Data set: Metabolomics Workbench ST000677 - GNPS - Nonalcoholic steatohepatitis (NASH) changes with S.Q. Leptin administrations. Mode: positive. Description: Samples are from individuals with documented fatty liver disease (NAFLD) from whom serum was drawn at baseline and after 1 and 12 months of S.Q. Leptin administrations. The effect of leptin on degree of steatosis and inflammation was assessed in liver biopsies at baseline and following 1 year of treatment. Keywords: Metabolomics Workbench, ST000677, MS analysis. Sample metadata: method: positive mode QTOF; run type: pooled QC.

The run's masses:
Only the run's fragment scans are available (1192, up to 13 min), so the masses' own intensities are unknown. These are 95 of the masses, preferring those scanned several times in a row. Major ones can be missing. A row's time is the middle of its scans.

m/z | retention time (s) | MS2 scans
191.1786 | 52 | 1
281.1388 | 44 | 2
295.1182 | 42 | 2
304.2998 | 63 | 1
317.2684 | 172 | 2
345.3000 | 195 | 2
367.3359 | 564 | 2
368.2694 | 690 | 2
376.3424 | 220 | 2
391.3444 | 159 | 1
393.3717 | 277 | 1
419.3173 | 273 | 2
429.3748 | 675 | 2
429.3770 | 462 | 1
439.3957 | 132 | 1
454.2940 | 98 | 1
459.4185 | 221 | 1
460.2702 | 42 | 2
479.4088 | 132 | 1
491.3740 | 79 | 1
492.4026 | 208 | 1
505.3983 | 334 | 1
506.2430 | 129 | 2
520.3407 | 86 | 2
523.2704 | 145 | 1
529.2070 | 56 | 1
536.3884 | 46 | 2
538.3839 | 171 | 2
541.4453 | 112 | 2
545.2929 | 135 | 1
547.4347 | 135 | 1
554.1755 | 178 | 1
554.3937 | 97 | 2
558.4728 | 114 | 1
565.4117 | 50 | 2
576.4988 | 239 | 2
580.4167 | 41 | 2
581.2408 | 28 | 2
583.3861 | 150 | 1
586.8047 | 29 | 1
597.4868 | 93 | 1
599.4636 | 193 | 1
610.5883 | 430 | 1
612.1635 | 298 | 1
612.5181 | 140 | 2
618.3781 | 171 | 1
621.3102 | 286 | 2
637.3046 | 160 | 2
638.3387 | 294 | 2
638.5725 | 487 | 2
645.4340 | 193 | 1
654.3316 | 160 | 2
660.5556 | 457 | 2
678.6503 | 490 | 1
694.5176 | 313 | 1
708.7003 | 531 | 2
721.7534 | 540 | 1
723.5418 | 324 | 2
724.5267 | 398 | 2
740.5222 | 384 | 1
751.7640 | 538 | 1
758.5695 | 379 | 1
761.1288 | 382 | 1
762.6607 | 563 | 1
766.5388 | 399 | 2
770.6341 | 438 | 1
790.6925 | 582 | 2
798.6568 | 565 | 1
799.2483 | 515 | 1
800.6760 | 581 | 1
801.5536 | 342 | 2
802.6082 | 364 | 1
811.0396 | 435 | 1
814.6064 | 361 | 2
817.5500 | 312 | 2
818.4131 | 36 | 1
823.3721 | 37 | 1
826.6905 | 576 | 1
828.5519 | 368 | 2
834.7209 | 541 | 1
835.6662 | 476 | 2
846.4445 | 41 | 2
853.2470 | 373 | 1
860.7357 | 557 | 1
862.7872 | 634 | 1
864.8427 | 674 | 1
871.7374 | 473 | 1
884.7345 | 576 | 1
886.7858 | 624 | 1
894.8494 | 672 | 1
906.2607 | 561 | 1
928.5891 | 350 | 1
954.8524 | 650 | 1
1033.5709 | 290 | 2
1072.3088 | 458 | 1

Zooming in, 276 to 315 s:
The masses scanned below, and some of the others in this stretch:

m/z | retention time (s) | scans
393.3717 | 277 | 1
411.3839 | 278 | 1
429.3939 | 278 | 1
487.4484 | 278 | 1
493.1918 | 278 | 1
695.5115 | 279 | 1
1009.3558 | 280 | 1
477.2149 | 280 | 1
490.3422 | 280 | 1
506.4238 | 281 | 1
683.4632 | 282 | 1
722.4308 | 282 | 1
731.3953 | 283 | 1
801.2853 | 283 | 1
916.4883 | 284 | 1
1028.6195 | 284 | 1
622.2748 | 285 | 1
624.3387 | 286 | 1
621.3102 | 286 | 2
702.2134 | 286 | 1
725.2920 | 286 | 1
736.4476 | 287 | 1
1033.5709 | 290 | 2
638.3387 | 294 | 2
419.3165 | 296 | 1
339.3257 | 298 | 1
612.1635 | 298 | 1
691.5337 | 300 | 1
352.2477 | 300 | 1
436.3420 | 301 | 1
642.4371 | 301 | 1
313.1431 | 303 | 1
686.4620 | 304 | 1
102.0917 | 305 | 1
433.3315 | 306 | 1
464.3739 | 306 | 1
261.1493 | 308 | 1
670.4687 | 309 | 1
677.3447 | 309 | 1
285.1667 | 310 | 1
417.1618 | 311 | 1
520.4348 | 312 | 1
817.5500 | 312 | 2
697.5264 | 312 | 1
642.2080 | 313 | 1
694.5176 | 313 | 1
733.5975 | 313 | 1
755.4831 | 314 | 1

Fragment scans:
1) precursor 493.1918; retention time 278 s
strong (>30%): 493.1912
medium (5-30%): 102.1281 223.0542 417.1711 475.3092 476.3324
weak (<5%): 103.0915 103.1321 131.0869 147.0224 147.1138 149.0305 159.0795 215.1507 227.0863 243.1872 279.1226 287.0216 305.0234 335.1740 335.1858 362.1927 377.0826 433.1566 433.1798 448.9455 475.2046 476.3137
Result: Ion formula probably C25H35O6P2+. This scan alone may not settle the call.

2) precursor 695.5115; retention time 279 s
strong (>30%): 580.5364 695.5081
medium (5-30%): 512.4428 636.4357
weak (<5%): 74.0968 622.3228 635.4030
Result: Ion formula C37H73N2NaO6P+; adduct and structure open. Class: Sphingolipids.
Fragment ions:
- 74.0968 = C4H12N+
- 636.4357 = C34H64NNaO6P+
- 695.5081 = C37H73N2NaO6P+ precursor

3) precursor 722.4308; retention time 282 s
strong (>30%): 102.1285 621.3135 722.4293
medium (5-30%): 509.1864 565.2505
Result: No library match. Tentative formulas, best first: C35H64NO14+, score 0.14. Small ions: 102.1285 C6H16N+.

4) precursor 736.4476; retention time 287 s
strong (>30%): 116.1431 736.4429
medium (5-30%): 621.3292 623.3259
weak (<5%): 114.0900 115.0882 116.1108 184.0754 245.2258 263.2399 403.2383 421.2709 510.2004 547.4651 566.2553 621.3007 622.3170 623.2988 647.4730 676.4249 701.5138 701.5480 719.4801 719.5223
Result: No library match. No confident formula. Precursor loses C2H4O2 to 676.4249. Small ions: 116.1431 C7H18N+.

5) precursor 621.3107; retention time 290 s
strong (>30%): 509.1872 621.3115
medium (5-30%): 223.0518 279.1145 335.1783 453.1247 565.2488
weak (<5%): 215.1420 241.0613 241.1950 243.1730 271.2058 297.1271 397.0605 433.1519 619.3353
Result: Likely formula C33H50O7P2 ([M+H]+, ion C33H51O7P2+). Class: Benzene and substituted derivatives.
Fragment ions:
- 215.1420 = C15H19O+
- 223.0518 = C11H12O3P+
- 271.2058 = C19H27O+
- 279.1145 = C15H20O3P+
- 397.0605 = C17H19O7P2+
- 433.1519 = C19H31O7P2+
- 509.1872 = C25H35O7P2+
- 565.2488 = C29H43O7P2+
- 621.3115 = C33H51O7P2+ precursor

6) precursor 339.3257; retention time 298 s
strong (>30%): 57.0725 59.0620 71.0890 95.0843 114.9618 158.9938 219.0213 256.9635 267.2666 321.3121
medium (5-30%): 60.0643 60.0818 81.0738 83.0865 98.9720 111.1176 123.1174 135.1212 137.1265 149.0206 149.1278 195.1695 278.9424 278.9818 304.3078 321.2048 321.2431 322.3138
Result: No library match. No confident formula. Small ions: 123.1174 C9H15+.

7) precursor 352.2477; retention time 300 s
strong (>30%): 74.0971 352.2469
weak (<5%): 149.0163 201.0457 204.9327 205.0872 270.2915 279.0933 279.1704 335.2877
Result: Ion formula C20H34NO4+; adduct and structure open. This scan alone may not settle the call.
Fragment ions:
- 74.0971 = C4H12N+
- 352.2469 = C20H34NO4+ precursor

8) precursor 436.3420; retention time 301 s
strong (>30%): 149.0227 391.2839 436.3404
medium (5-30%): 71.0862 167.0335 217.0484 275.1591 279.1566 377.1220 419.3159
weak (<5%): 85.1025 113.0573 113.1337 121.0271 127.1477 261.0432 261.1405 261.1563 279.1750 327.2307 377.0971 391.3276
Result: Tentatively Diisononyl phthalate, CC(C)CCCCCCOC(=O)c1ccccc1C(=O)OCCCCCCC(C)C or a related isomer (C26H42O4, [M+NH4]+). Class: Benzene and substituted derivatives.
Fragment ions:
- 71.0862 = C5H11+
- 127.1477 = C9H19+
- 149.0227 = C8H5O3+
- 167.0335 = C8H7O4+
- 391.2839 = C24H39O4+
- 419.3159 = C26H43O4+
- 436.3404 = C26H46NO4+ precursor

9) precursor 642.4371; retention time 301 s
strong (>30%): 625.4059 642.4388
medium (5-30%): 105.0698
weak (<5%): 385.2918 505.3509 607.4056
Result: Ion formula probably C38H60NO7+.
Possible structures for C38H56O7 [M+NH4]+ (probability):
- CCCCCCCCCCCCCCCC(=O)OCC(O)C1OC(c2ccc(C)cc2)OC2COC(c3ccc(C)cc3)OC21 (in silico) 0.10
- other 0.90
Fragment ions:
- 105.0698 = C8H9+
- 505.3509 = C30H49O6+
- 625.4059 = C38H57O7+
- 642.4388 = C38H60NO7+ precursor

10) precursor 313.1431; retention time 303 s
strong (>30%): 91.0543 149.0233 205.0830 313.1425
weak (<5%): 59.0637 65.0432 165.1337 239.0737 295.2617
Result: Likely Benzyl butyl phthalate, CCCCOC(=O)c1ccccc1C(=O)OCc1ccccc1 or a close isomer (C19H20O4, [M+H]+). Class: Benzene and substituted derivatives.
Possible structures for C19H20O4 [M+H]+ (probability):
- Benzyl butyl phthalate, CCCCOC(=O)c1ccccc1C(=O)OCc1ccccc1 0.45
- other 0.55
Fragment ions:
- 91.0543 = C7H7+
- 149.0233 = C8H5O3+
- 313.1425 = C19H21O4+ precursor

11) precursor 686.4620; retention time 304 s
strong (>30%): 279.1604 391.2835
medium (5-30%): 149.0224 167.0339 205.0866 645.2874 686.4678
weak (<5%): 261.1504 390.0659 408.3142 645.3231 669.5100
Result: Ion formula probably C40H64NO8+. This ion alone may not settle the call.
Fragment ions:
- 149.0224 = C8H5O3+
- 167.0339 = C8H7O4+
- 205.0866 = C12H13O3+
- 279.1604 = C19H21NO+•
- 391.2835 = C24H39O4+
- 686.4678 = C40H64NO8+ precursor

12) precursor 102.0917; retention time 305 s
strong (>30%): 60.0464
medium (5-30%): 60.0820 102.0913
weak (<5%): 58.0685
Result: Ion formula probably C5H12NO+.

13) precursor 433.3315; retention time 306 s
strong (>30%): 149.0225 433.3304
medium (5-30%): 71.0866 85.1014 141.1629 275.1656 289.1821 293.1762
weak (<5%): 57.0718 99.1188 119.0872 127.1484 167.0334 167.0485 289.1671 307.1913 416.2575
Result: Ion formula probably C27H45O4+. The call may need more than this one scan.
Fragment ions:
- 85.1014 = C6H13+
- 127.1484 = C9H19+
- 141.1629 = C10H21+
- 149.0225 = C8H5O3+
- 167.0334 = C8H7O4+
- 307.1913 = C18H27O4+
- 433.3304 = C27H45O4+ precursor

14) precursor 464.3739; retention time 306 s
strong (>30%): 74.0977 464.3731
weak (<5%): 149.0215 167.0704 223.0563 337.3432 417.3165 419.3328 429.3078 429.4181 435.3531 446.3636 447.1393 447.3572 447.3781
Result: Ion formula probably C28H50NO4+.

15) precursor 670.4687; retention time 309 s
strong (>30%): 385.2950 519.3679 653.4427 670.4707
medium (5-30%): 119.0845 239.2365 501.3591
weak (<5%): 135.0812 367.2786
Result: Ion formula probably C40H64NO7+.
Fragment ions:
- 119.0845 = C9H11+
- 239.2365 = C16H31O+
- 385.2950 = C22H41O5+
- 501.3591 = C31H49O5+
- 519.3679 = C31H51O6+
- 653.4427 = C40H61O7+
- 670.4707 = C40H64NO7+ precursor

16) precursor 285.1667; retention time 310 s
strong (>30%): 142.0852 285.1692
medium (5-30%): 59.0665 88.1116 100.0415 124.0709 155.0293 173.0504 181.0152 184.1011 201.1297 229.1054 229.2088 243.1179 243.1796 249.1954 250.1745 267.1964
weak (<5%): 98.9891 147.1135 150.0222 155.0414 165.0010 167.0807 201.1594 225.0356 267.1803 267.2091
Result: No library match. No confident formula. Precursor loses C3H6 to 243.1179. Small ions: 88.1116 C5H14N+.

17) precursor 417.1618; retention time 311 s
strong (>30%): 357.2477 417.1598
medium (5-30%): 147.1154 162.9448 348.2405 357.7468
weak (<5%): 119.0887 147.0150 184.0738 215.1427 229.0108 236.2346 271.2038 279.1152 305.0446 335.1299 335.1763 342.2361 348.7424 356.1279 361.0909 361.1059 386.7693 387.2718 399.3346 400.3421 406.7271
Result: Ion formula probably C19H31O6P2+.

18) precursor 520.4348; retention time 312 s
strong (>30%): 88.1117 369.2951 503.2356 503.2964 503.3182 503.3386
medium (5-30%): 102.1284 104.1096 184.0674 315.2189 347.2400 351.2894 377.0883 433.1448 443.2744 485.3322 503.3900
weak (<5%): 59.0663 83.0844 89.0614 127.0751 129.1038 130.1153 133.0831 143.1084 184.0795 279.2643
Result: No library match. No confident formula. Small ions: 102.1284 C6H16N+, 88.1117 C5H14N+.

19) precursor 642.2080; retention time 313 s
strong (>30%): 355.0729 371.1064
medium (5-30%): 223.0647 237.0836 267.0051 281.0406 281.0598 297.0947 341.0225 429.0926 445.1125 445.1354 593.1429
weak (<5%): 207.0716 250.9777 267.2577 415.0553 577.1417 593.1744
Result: Reads as siloxane background ion.

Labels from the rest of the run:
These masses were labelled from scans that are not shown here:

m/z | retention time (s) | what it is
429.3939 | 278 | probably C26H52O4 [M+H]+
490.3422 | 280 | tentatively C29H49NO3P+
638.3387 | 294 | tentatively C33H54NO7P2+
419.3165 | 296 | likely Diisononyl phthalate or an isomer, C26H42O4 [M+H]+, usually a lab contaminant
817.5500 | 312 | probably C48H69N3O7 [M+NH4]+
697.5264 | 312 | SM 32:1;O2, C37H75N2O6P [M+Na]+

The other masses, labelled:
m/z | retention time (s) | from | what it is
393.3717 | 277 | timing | probably [M+H-2H2O]+ of the molecule that gives 429.3939 (C26H52O4)
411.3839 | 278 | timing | probably [M+H-H2O]+ of the molecule that gives 429.3939 (C26H52O4)
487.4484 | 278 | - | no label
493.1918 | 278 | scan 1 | tentatively C25H35O6P2+
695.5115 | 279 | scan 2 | C37H73N2NaO6P+
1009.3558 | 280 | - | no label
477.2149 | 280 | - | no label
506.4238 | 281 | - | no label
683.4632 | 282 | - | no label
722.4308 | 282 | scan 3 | no label
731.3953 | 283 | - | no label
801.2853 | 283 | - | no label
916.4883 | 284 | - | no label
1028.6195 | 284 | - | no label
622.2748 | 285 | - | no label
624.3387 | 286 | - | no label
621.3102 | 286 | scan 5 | probably C33H50O7P2 [M+H]+
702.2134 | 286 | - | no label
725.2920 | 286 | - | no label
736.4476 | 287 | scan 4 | no label
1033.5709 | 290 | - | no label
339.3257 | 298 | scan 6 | no label
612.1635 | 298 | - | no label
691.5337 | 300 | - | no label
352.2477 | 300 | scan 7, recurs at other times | probably C20H34NO4+ (perhaps background, or a peak's tail)
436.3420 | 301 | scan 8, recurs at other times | tentatively Diisononyl phthalate or an isomer, C26H42O4 [M+NH4]+, usually a lab contaminant (perhaps background, or a peak's tail)
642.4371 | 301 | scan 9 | tentatively C38H60NO7+
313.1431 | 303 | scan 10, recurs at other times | likely Benzyl butyl phthalate or an isomer, C19H20O4 [M+H]+, usually a lab contaminant (perhaps background, or a peak's tail)
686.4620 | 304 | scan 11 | tentatively C40H64NO8+
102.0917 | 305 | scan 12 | tentatively C5H12NO+
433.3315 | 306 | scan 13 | tentatively C27H45O4+
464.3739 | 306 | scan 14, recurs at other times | tentatively C28H50NO4+ (perhaps background, or a peak's tail)
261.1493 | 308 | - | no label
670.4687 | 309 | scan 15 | tentatively C40H64NO7+
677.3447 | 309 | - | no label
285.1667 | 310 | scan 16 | no label
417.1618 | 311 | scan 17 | tentatively C19H31O6P2+
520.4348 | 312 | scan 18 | no label
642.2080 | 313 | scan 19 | probably a siloxane background ion
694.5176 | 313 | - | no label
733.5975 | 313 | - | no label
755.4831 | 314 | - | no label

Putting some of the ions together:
- At 278 s, 3 masses probably come from one molecule, C26H52O4: 429.3939 [M+H]+, 411.3839 [M+H-H2O]+ and 393.3717 [M+H-2H2O]+.